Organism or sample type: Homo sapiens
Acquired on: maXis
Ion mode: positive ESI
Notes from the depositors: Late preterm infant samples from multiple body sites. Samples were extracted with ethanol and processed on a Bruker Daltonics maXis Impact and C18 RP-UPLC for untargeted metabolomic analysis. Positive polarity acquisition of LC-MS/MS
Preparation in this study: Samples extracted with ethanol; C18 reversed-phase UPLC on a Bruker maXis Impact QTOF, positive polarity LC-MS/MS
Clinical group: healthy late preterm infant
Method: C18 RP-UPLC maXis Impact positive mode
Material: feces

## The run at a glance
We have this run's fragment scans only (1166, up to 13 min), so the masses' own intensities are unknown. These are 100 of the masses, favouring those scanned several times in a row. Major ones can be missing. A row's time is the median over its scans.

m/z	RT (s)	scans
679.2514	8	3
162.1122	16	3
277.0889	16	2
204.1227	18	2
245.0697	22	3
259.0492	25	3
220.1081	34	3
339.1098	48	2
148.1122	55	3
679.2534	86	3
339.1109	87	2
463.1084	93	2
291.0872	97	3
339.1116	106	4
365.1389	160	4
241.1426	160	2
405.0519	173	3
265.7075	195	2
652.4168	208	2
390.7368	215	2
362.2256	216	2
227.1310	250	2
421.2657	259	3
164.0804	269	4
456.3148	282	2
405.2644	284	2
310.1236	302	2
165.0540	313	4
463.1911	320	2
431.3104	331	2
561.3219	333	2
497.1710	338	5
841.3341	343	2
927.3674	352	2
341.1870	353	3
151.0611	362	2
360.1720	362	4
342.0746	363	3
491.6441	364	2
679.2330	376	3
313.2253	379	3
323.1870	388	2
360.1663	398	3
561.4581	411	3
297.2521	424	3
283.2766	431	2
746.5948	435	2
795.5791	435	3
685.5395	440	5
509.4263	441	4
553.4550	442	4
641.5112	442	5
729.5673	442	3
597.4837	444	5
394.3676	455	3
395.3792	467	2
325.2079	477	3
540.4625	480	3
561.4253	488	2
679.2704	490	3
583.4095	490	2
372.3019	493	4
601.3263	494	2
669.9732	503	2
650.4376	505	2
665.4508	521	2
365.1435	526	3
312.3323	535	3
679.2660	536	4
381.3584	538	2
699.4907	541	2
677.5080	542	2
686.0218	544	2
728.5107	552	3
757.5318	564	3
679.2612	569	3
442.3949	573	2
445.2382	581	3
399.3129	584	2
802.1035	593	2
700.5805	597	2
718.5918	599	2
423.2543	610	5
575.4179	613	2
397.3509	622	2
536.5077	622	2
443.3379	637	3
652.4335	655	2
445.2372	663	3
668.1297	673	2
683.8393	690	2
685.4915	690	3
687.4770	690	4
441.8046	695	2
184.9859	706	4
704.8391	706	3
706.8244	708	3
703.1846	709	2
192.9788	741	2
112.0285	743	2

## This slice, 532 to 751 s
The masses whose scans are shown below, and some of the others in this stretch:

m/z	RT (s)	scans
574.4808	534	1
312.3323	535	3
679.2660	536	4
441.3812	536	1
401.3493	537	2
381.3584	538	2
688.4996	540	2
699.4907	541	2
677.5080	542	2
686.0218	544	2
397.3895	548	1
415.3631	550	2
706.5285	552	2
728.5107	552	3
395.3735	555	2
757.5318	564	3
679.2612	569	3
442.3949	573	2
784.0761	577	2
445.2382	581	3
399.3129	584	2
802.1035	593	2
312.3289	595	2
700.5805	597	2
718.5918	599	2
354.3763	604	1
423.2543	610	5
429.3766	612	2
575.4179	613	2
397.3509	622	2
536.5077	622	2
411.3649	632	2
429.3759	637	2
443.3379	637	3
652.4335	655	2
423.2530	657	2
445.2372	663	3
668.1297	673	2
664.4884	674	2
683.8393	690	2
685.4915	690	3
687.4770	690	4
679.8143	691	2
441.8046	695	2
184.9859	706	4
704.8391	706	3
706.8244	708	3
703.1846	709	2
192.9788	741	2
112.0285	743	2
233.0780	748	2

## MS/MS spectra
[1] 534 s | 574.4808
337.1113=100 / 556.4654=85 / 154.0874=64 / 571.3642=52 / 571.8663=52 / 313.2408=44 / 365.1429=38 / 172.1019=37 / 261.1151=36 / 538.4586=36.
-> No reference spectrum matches. No confident formula. Mass differences fit H2O to 556.4654, 2 H2O to 538.4586.

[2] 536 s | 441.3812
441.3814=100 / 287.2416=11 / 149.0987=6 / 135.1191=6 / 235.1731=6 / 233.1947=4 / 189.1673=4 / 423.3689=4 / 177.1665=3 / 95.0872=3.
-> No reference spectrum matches. No confident formula. Mass differences fit H2O to 423.3689. By mass alone: 135.1191 C10H15+, 95.0872 C7H11+.

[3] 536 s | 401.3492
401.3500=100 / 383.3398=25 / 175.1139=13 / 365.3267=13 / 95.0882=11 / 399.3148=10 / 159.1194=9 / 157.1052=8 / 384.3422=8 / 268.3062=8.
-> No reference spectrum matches. No confident formula. Mass differences fit H2O to 383.3398, 2 H2O to 365.3267.

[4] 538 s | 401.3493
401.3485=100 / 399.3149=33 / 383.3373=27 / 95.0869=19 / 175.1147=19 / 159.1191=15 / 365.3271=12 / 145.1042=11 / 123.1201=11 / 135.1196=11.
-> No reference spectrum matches. No confident formula. Mass differences fit H2O to 383.3373, 2 H2O to 365.3271. By mass alone: 95.0869 C7H11+.

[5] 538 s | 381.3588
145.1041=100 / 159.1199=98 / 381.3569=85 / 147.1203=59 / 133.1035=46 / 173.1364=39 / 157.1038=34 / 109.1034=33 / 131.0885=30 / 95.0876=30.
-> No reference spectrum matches. No confident formula. By mass alone: 109.1034 C8H13+, 95.0876 C7H11+.

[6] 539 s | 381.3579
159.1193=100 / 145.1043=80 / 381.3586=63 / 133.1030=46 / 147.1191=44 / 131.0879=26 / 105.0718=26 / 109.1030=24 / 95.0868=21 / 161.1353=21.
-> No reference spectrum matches. No confident formula. By mass alone: 109.1030 C8H13+, 95.0868 C7H11+.

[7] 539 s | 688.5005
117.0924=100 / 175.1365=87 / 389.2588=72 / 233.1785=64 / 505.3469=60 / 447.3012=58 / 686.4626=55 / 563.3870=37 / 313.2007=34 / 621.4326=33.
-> Tentative composition C37H70NO10+. Another ion of the same compound would help confirm this. (p = 0.77).
Assigned peaks: m/z 621.4326 C36H61O8+; m/z 563.3870 C29H55O10+; m/z 447.3012 C23H43O8+; m/z 389.2588 C20H37O7+; m/z 313.2007 C17H29O5+; m/z 117.0924 C6H13O2+

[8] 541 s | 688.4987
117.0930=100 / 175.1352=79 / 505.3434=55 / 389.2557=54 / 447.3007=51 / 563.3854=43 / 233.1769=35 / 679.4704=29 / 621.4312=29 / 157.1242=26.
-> Tentative composition C37H70NO10+. Another ion of the same compound would help confirm this. (p = 0.58).
Assigned peaks: m/z 621.4312 C36H61O8+; m/z 563.3854 C29H55O10+; m/z 505.3434 C26H49O9+; m/z 447.3007 C23H43O8+; m/z 389.2557 C20H37O7+; m/z 233.1769 C12H25O4+; m/z 175.1352 C9H19O3+; m/z 157.1242 C9H17O2+; m/z 117.0930 C6H13O2+

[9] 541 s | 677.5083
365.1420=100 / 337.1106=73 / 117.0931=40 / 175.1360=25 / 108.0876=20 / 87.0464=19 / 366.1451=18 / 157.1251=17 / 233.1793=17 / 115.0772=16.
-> Tentative composition C37H70N2NaO7+. This scan alone may not settle the call.

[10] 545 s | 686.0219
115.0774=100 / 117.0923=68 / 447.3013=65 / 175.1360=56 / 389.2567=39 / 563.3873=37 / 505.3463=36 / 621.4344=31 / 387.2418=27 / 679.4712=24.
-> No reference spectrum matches. No confident formula. By mass alone: 115.0774 C6H11O2+.

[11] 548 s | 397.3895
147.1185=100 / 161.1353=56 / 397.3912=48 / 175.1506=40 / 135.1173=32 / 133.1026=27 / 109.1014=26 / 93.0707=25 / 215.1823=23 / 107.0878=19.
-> Composition C29H49+; not identified further. (p = 0.99). Class: Steroids and steroid derivatives.
Assigned peaks: m/z 215.1823 C16H23+; m/z 175.1506 C13H19+; m/z 147.1185 C11H15+; m/z 135.1173 C10H15+; m/z 133.1026 C10H13+; m/z 109.1014 C8H13+; m/z 107.0878 C8H11+; m/z 93.0707 C7H9+
Chance of each structure for C29H52O2 [M+H-2H2O]+: CCC(CCC(C)C1CCC2C3CCC4CC(O)CCC4(C)C3CC(O)C12C)C(C)C (0.06); Stigmastane-3,6-diol, CCC(CCC(C)C1CCC2C3CC(O)C4CC(O)CCC4(C)C3CCC12C)C(C)C (0.05); other (0.89)

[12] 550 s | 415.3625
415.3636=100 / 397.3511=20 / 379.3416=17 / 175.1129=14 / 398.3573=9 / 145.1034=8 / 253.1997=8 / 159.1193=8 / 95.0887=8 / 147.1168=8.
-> C28H47O2+; most likely C28H46O2 as [M+H]+. No structure assigned. (p = 0.89).
Assigned peaks: m/z 415.3636 C28H47O2+ precursor; m/z 397.3511 C28H45O+ (loss of H2O); m/z 379.3416 C28H43+ (loss of 2 H2O); m/z 175.1129 C12H15O+; m/z 159.1193 C12H15+; m/z 147.1168 C11H15+; m/z 145.1034 C11H13+
Chance of each structure for C28H46O2 [M+H]+: CC(C)C(C)CCC(C)C1CCC2C3C(C=O)=C4CC(O)CCC4(C)C3CCC12C (0.14); 7-Ketocampesterol, CC(C)C(C)CCC(C)C1CCC2C3C(=O)C=C4CC(O)CCC4(C)C3CCC12C (0.08); CC(CCCC(C)(C)C)C1CCC2C3C(=O)C=C4CC(O)CCC4(C)C3CCC12C (0.05); CCC(CCCC1CCC2C3C(=O)C=C4CC(O)CCC4(C)C3CCC12C)C(C)C (0.05); other (0.68)

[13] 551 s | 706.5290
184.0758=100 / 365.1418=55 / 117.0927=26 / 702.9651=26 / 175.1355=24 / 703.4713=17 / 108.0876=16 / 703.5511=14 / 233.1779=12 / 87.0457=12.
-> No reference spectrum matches. No confident formula. By mass alone: 87.0457 C4H7O2+.

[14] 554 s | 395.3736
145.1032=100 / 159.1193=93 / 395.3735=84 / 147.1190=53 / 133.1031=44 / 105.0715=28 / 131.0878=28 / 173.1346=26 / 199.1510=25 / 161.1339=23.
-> Tentative composition C29H47+. This scan alone may not settle the call. (p = 0.85).
Assigned peaks: m/z 395.3735 C29H47+ precursor; m/z 199.1510 C15H19+; m/z 173.1346 C13H17+; m/z 161.1339 C12H17+; m/z 159.1193 C12H15+; m/z 147.1190 C11H15+; m/z 145.1032 C11H13+; m/z 133.1031 C10H13+; m/z 131.0878 C10H11+; m/z 105.0715 C8H9+
Chance of each structure: Ikshusterol, CCC(CCC(C)C1CCC2C3C(O)C=C4CC(O)CCC4(C)C3CCC12C)C(C)C as [M+H-2H2O]+ (0.15); Stigmast-4-ene-3,6-diol, CCC(CCC(C)C1CCC2C3CC(O)C4=CC(O)CCC4(C)C3CCC12C)C(C)C as [M+H-2H2O]+ (0.04); CCC(CCC(C)C1CCC2C3C=CC4=CC=CCC4(C)C3CCC12C)C(C)C as [M+H]+ (0.03); other (0.78)

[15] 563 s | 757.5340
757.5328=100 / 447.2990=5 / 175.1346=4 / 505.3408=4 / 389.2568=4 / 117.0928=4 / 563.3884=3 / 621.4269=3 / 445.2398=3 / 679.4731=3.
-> Tentative composition C42H75N2NaO6P+. Another ion of the same compound would help confirm this. (p = 0.84).
Assigned peaks: m/z 757.5328 C42H75N2NaO6P+ precursor; m/z 117.0928 C6H13O2+

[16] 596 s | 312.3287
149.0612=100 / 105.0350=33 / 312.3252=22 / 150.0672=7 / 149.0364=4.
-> Tentative composition C20H42NO+. The call may need more than this one scan. Some main peaks are unassigned, so the spectrum may be mixed.

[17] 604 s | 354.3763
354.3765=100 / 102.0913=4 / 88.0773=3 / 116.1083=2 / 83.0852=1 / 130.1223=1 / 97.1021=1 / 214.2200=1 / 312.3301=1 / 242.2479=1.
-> C23H48NO+; most likely C23H47NO as [M+H]+. No structure assigned. (p = 0.94).
Assigned peaks: m/z 354.3765 C23H48NO+ precursor; m/z 312.3301 C20H42NO+ (loss of C3H6); m/z 242.2479 C15H32NO+; m/z 130.1223 C7H16NO+; m/z 116.1083 C6H14NO+; m/z 102.0913 C5H12NO+; m/z 97.1021 C7H13+; m/z 88.0773 C4H10NO+; m/z 83.0852 C6H11+
Chance of each structure for C23H47NO [M+H]+: N-undecyldodecanamide, CCCCCCCCCCCNC(=O)CCCCCCCCCCC (0.07); N-methyldocosanamide, CCCCCCCCCCCCCCCCCCCCCC(=O)NC (0.06); other (0.87)

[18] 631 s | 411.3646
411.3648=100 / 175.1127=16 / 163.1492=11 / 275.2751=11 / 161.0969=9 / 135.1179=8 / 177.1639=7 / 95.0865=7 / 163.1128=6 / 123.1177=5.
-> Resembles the [M+H]+ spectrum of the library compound (CC(C)CCCC(C)C1CCC2C3=CC=C4CC(=O)CCC4(C)C3CCC21C, m/z 383.3308); the precursor differs by +C2H4. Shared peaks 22, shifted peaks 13. Likely C29H46O, observed as [M+H]+. Treat the relationship as a lead only.
Assigned peaks: m/z 411.3648 C29H47O+ precursor; m/z 275.2751 C20H35+; m/z 177.1639 C13H21+; m/z 175.1127 C12H15O+; m/z 163.1492 C12H19+; m/z 163.1128 C11H15O+; m/z 161.0969 C11H13O+; m/z 135.1179 C10H15+; m/z 123.1177 C9H15+; m/z 95.0865 C7H11+

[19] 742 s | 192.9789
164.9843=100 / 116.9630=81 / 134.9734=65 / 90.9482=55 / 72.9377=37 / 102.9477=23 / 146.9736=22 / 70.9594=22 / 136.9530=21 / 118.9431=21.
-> Reads as inorganic or metal-containing ion. (p = 0.80)

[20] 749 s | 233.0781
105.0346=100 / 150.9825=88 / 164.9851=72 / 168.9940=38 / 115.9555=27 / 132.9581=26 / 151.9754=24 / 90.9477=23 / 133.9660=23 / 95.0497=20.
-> Tentative composition C11H14NaO4+. Another ion of the same compound would help confirm this. Some main peaks are unassigned, so the spectrum may be mixed.

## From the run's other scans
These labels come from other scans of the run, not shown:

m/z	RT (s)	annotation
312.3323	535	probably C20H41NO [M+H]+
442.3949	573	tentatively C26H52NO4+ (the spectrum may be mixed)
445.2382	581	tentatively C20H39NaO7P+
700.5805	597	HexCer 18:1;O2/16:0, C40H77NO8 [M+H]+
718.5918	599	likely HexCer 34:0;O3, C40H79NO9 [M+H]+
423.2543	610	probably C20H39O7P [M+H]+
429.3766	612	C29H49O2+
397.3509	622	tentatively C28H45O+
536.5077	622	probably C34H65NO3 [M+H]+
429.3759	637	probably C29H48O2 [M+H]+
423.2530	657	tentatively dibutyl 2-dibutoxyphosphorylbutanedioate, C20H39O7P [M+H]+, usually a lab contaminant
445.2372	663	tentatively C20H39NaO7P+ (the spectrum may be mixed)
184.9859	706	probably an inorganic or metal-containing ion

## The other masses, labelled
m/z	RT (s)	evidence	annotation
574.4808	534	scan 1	unlabelled
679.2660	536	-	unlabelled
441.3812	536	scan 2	unlabelled
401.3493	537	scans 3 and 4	unlabelled
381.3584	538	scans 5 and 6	unlabelled
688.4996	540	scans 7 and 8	tentatively C37H70NO10+
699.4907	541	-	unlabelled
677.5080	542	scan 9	tentatively C37H70N2NaO7+
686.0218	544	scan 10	unlabelled
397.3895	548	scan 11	C29H49+
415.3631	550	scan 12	probably C28H46O2 [M+H]+
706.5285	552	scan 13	unlabelled
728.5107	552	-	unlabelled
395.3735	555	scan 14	tentatively C29H47+
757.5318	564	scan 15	tentatively C42H75N2NaO6P+
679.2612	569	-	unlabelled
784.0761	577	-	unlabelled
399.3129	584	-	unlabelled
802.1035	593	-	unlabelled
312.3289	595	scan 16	tentatively C20H42NO+ (the spectrum may be mixed)
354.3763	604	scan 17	probably C23H47NO [M+H]+
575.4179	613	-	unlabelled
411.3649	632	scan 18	probably C29H46O [M+H]+
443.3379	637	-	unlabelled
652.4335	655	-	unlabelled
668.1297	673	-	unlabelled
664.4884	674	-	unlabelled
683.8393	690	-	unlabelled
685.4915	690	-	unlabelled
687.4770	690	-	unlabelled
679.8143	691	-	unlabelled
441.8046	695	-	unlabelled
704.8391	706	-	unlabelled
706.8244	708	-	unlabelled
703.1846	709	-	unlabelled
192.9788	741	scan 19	probably an inorganic or metal-containing ion
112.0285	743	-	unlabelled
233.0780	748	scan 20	tentatively C11H14NaO4+ (the spectrum may be mixed)